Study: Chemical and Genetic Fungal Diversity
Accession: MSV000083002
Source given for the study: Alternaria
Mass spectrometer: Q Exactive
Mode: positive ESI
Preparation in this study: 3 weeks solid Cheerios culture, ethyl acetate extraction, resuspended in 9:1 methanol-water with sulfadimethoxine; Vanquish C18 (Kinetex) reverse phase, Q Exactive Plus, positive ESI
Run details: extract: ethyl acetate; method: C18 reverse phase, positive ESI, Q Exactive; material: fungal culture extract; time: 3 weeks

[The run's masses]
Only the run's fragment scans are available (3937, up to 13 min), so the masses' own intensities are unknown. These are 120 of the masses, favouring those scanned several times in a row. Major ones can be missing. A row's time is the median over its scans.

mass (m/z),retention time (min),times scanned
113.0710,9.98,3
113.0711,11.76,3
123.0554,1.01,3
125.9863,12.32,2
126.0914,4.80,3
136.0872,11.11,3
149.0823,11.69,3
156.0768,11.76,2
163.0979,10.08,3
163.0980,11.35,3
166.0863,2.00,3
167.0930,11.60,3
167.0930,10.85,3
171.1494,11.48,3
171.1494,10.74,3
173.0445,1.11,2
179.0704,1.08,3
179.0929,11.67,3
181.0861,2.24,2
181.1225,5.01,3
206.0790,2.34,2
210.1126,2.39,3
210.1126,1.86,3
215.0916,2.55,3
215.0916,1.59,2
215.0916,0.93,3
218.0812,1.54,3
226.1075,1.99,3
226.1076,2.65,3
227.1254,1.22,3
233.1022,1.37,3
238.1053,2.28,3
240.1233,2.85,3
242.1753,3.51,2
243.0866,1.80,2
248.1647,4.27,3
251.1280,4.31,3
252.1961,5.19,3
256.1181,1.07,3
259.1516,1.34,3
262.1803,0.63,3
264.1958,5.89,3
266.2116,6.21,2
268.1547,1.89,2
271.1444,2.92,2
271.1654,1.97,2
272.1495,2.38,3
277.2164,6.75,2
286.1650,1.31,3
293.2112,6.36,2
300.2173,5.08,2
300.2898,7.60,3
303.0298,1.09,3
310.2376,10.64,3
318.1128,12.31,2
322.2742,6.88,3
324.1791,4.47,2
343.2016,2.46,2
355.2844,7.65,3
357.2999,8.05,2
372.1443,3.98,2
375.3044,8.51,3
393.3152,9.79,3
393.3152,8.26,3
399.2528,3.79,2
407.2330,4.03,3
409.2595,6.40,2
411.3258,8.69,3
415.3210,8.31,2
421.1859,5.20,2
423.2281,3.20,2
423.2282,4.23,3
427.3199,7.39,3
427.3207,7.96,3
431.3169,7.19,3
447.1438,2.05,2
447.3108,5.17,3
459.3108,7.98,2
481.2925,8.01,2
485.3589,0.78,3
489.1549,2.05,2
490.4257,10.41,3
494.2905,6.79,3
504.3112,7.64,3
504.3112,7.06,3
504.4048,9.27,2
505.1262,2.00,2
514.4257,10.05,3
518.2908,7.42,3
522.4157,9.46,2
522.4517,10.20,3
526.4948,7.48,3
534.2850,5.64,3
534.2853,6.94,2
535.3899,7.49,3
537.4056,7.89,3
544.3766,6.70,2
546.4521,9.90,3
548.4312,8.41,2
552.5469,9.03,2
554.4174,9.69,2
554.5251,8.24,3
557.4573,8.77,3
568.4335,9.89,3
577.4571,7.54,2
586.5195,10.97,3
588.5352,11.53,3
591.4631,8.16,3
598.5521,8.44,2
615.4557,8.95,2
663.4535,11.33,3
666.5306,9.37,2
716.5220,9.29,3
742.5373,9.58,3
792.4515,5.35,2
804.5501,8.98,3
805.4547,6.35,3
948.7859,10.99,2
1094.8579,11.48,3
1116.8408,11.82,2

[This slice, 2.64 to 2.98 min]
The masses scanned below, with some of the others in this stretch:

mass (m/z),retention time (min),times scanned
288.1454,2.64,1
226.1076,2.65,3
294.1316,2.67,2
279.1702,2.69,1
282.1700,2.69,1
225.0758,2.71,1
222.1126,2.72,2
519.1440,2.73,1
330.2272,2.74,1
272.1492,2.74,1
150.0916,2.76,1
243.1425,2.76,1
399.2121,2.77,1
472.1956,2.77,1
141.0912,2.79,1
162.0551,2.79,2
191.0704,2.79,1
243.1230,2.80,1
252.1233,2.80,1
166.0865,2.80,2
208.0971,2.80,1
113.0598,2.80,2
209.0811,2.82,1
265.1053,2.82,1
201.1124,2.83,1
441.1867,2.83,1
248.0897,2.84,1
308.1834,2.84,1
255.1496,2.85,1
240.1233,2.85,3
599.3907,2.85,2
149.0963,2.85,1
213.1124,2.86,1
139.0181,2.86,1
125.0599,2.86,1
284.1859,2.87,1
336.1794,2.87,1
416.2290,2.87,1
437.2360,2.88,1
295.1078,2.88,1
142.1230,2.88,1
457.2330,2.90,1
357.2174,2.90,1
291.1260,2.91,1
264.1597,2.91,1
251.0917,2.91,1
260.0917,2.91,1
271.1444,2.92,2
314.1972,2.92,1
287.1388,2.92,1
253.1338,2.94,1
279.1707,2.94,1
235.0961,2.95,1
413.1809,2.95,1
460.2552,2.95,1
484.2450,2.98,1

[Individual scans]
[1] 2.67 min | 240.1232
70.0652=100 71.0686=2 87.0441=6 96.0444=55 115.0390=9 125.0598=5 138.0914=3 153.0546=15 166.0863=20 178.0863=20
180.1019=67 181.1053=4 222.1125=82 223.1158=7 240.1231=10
Fragments: 222.1125 C12H16NO3+, 180.1019 C10H14NO2+, 178.0863 C10H12NO2+, 166.0863 C9H12NO2+, 96.0444 C5H6NO+, 70.0652 C4H8N+. Ion formula C12H18NO4+; adduct and structure open. Estimated probability 0.99.

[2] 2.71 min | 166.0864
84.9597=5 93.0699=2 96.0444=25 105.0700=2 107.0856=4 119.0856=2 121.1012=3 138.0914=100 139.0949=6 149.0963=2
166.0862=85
Fragment formulas: 138.0914 C8H12NO+, 96.0444 C5H6NO+. Ion formula C9H12NO2+; adduct and structure open. Estimated probability 0.98.

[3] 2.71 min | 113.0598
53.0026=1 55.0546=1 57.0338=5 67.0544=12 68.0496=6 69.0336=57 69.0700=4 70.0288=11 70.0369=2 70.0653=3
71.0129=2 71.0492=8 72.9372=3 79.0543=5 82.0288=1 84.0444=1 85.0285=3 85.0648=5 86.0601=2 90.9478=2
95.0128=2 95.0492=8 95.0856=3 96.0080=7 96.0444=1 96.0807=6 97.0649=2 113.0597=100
Fragment formulas: 69.0336 C4H5O+, 67.0544 C5H7+. Ion formula C6H9O2+; adduct and structure open. Estimated probability 1.00.
Structure candidates for C6H10O3 [M+H-H2O]+, most likely first: (Hydroxyethyl)methacrylate, C=C(C)C(=O)OCCO: 0.14 | something else: 0.86

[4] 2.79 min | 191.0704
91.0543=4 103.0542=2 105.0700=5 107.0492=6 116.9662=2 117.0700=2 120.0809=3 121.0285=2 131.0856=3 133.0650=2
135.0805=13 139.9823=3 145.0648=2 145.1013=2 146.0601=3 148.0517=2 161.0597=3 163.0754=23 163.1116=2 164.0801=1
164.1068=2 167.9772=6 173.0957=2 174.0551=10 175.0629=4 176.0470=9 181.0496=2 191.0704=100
Losses from the precursor: CO to 163.0754, CH2O to 161.0597, C3H2O3 to 105.0700. Fragments with one fitting formula: 135.0805 C9H11O+, 131.0856 C10H11+, 107.0492 C7H7O+, 105.0700 C8H9+, 91.0543 C7H7+. Possible markers: 91.0543 (benzyl or tropylium).

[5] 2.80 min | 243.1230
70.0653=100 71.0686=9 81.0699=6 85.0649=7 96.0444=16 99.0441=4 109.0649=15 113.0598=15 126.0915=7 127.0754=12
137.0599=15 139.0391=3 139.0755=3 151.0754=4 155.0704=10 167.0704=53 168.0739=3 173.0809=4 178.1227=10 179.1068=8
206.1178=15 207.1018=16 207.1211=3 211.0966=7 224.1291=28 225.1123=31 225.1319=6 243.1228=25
Losses from the precursor: H2O to 225.1123, 2 H2O to 207.1018. Fragments with one fitting formula: 167.0704 C9H11O3+, 137.0599 C8H9O2+, 109.0649 C7H9O+, 96.0444 C5H6NO+, 70.0653 C4H8N+. Possible markers: 70.0653 (proline immonium).

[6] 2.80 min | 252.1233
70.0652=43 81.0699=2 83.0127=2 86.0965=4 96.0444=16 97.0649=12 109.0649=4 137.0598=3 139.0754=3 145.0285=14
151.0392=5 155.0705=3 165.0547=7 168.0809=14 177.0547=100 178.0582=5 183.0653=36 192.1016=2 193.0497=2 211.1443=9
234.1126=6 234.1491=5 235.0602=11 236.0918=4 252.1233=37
Fragment formulas: 183.0653 C9H11O4+, 177.0547 C10H9O3+, 168.0809 C12H10N+, 97.0649 C6H9O+, 96.0444 C5H6NO+, 70.0652 C4H8N+. Ion formula C13H18NO4+; adduct and structure open. Estimated probability 0.97.

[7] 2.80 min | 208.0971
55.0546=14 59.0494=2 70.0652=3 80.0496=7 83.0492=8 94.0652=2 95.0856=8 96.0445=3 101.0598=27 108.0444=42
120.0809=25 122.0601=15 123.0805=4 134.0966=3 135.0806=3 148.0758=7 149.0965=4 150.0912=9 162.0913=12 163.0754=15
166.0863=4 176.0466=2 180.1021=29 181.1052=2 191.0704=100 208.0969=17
Assigned product ions: 191.0704 C11H11O3+, 180.1021 C10H14NO2+, 108.0444 C6H6NO+. Ion formula C11H14NO3+; adduct and structure open. Estimated probability 0.99.

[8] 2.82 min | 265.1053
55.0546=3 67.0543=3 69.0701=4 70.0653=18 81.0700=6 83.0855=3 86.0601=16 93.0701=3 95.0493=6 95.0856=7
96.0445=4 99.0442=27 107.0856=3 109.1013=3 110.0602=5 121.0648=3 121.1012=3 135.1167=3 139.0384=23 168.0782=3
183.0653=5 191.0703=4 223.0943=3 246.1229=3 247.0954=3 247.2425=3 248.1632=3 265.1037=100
Losses from the precursor: H2O to 247.0954. Fragments with one fitting formula: 99.0442 C5H7O2+, 95.0856 C7H11+, 86.0601 C4H8NO+, 81.0700 C6H9+, 70.0653 C4H8N+. Possible markers: 70.0653 (proline immonium).

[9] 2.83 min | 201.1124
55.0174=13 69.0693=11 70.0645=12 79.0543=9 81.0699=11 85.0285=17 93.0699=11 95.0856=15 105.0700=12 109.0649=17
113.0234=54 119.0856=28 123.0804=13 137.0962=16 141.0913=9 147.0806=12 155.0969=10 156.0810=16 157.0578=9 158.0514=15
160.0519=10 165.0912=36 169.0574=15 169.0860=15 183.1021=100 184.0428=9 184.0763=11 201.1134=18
Peaks explained: 183.1021 C10H15O3+, 165.0912 C10H13O2+, 113.0234 C5H5O3+. Formula only (level 4): ion C10H17O4+; adduct uncertain.

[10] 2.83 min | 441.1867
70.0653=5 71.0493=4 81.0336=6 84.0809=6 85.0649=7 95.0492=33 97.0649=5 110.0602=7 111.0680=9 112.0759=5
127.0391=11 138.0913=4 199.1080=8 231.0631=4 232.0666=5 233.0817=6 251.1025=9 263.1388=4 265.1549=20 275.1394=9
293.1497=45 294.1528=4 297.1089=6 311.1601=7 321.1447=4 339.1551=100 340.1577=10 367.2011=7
Formula candidates: C20H29N2O9+, score 0.70. The first would be C20H28N2O9 as [M+H]+. If C20H29N2O9+: fragment formulas: 339.1551 C16H23N2O6+, 293.1497 C15H21N2O4+. Losses from the precursor: C6H8O6 to 265.1549.

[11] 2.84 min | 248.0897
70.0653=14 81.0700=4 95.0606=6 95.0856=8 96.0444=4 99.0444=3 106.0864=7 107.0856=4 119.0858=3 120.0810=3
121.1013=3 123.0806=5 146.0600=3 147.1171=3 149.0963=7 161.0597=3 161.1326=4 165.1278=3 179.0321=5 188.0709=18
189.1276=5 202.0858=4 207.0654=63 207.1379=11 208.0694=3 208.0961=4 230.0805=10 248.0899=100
Likely formula C11H15NO4 ([M+Na]+, ion C11H15NNaO4+). This scan alone may not settle the call. Estimated probability 0.80.

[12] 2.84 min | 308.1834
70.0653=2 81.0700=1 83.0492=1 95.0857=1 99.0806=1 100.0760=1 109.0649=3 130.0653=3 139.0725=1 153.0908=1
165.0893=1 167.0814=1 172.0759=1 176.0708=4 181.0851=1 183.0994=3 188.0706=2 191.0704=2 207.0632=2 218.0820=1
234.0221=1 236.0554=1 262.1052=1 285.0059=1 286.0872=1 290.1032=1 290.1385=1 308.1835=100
Likely formula C15H27NO4 ([M+Na]+, ion C15H27NNaO4+). Another ion of the same compound would help confirm this. Estimated probability 0.78.

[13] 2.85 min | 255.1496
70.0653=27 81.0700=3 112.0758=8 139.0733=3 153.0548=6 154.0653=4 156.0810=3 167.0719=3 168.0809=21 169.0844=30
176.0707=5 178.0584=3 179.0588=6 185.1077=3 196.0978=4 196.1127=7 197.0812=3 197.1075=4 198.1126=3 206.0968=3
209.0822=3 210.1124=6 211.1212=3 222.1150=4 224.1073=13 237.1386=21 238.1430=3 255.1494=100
Fragment formulas: 237.1386 C16H17N2+, 224.1073 C15H14NO+, 168.0809 C12H10N+, 70.0653 C4H8N+. Likely formula C16H18N2O ([M+H]+, ion C16H19N2O+). Estimated probability 0.76.

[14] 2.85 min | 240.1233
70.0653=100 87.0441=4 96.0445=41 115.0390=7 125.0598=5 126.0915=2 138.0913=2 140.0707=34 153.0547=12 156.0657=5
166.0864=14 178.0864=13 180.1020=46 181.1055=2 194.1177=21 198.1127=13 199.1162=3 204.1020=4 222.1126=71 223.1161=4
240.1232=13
Assigned product ions: 222.1126 C12H16NO3+, 180.1020 C10H14NO2+, 70.0653 C4H8N+. Likely formula C12H17NO4 ([M+H]+, ion C12H18NO4+). Estimated probability 0.87.

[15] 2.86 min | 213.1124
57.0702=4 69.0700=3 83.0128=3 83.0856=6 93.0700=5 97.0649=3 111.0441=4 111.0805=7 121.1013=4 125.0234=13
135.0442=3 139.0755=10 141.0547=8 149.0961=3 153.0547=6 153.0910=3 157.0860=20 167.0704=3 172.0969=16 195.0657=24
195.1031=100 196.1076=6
Peaks explained: 157.0860 C8H13O3+, 139.0755 C8H11O2+, 125.0234 C6H5O3+. Likely formula C11H16O4 ([M+H]+, ion C11H17O4+).

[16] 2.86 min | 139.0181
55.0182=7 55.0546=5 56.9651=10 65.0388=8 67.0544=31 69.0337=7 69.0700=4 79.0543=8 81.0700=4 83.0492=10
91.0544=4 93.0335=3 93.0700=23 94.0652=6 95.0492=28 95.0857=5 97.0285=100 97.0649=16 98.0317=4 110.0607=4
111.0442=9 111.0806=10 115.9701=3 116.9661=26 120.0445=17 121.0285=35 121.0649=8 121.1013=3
Fragments with one fitting formula: 65.0388 C5H5+.

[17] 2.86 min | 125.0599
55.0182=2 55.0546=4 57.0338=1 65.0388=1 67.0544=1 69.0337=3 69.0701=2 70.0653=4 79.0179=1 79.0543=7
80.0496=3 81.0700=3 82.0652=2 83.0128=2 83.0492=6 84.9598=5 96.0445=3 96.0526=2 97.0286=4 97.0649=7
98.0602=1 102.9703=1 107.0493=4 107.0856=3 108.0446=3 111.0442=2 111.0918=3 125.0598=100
Losses from the precursor: H2O to 107.0493, CO to 97.0649, C2H2O to 83.0492, CH2O2 to 79.0543. Fragments with one fitting formula: 107.0493 C7H7O+, 97.0649 C6H9O+, 97.0286 C5H5O2+, 83.0492 C5H7O+, 79.0543 C6H7+.

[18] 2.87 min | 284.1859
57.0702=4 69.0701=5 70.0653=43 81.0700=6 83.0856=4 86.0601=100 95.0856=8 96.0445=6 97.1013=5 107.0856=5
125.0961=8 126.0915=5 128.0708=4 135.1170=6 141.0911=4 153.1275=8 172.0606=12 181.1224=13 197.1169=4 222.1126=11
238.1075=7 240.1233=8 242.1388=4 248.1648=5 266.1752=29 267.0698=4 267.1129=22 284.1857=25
Assigned product ions: 266.1752 C15H24NO3+, 222.1126 C12H16NO3+, 181.1224 C11H17O2+, 172.0606 C7H10NO4+, 86.0601 C4H8NO+, 70.0653 C4H8N+. Ion formula C15H26NO4+; adduct and structure open. Estimated probability 1.00.

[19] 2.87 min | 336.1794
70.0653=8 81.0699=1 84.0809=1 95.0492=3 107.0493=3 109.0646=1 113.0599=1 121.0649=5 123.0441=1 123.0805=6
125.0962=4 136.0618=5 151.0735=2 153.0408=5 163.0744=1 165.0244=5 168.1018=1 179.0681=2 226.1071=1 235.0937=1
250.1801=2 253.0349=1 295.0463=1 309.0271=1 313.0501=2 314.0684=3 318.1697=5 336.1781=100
Losses from the precursor: H2O to 318.1697, C3H2O3 to 250.1801. Fragments with one fitting formula: 136.0618 C5H6N5+, 125.0962 C8H13O+, 123.0805 C8H11O+, 121.0649 C8H9O+, 70.0653 C4H8N+. Possible markers: 136.0618 (protonated adenine), 70.0653 (proline immonium).

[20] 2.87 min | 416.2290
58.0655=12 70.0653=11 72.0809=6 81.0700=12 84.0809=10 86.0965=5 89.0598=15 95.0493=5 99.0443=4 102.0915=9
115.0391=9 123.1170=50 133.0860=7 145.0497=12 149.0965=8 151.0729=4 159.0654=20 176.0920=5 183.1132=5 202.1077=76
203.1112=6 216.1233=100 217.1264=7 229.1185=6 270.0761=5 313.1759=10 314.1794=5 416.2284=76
Assigned product ions: 216.1233 C10H18NO4+, 202.1077 C9H16NO4+. Likely formula C20H33NO8 ([M+H]+, ion C20H34NO8+). Estimated probability 0.93.

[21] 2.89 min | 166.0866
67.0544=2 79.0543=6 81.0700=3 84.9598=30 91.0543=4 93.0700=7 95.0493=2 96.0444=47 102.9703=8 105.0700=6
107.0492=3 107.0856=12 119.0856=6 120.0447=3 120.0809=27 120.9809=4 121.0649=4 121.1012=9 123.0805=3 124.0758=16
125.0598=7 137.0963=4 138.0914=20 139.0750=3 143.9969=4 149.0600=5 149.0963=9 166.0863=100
Fragments: 138.0914 C8H12NO+, 124.0758 C7H10NO+, 120.0809 C8H10N+, 96.0444 C5H6NO+. Ion formula C9H12NO2+; adduct and structure open. Estimated probability 0.98.

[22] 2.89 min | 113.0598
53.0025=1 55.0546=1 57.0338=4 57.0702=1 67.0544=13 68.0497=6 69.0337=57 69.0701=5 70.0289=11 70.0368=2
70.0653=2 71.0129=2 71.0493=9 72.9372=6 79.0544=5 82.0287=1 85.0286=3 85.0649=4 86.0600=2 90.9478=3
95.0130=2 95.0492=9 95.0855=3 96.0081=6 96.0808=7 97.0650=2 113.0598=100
Ion formula C6H9O2+; adduct and structure open. Possibly formed in the source. Estimated probability 1.00.

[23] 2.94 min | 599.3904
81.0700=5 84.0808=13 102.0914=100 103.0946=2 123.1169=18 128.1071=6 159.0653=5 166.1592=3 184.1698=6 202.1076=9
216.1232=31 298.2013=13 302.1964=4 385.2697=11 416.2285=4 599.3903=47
Formula candidates: C31H55N2O9+, score 0.65. If C31H55N2O9+: assigned product ions: 385.2697 C20H37N2O5+, 298.2013 C16H28NO4+, 216.1232 C10H18NO4+, 123.1169 C9H15+, 102.0914 C5H12NO+, 84.0808 C5H10N+.

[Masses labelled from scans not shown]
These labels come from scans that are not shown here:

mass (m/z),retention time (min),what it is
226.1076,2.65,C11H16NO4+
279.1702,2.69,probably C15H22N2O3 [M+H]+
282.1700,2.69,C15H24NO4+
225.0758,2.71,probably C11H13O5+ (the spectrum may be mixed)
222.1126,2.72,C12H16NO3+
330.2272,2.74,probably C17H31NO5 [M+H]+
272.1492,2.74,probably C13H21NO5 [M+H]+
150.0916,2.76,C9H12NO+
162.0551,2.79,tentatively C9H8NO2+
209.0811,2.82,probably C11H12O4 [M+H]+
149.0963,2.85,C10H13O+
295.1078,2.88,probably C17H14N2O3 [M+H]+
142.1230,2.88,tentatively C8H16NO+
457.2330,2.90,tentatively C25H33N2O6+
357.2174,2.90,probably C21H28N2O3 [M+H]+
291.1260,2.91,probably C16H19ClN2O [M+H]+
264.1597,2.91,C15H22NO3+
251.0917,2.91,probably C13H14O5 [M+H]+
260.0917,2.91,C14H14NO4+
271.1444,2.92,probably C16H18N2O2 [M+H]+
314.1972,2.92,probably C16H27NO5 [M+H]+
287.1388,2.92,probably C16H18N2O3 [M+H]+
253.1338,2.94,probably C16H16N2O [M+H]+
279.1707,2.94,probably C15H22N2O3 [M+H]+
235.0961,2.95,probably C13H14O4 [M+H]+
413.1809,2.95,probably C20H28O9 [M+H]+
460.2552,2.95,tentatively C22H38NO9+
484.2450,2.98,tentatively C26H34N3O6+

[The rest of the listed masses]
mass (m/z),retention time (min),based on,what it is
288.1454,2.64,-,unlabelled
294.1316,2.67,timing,probably [M+Na]+ of the molecule that gives 272.1492 (C13H21NO5)
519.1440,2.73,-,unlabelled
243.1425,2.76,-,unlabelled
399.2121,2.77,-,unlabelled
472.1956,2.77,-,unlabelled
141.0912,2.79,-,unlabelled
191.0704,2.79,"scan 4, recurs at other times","unlabelled (perhaps background, or a peak's tail)"
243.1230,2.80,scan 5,unlabelled
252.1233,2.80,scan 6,C13H18NO4+
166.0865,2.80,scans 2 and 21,C9H12NO2+
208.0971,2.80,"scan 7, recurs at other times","C11H14NO3+ (perhaps background, or a peak's tail)"
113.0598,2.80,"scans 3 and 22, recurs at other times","C6H9O2+ (perhaps background, or a peak's tail)"
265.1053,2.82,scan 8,unlabelled
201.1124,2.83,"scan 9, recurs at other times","C10H17O4+ (perhaps background, or a peak's tail)"
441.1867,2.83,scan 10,unlabelled
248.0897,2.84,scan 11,probably C11H15NO4 [M+Na]+
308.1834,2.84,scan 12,probably C15H27NO4 [M+Na]+
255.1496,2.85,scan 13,probably C16H18N2O [M+H]+
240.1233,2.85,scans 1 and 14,probably C12H17NO4 [M+H]+
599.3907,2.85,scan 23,unlabelled
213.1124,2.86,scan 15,probably C11H16O4 [M+H]+
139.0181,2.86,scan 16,unlabelled
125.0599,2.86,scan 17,unlabelled
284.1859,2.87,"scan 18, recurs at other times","C15H26NO4+ (perhaps background, or a peak's tail)"
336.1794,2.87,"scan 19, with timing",probably [M+Na]+ of the molecule that gives 314.1972 (C16H27NO5)
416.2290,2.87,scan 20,probably C20H33NO8 [M+H]+
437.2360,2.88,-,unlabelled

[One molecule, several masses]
- At 2.74 min, 2 masses probably come from one molecule, C13H21NO5: 272.1492 [M+H]+ and 294.1316 [M+Na]+.
- At 2.92 min, 2 masses probably come from one molecule, C16H27NO5: 314.1972 [M+H]+ and 336.1794 [M+Na]+.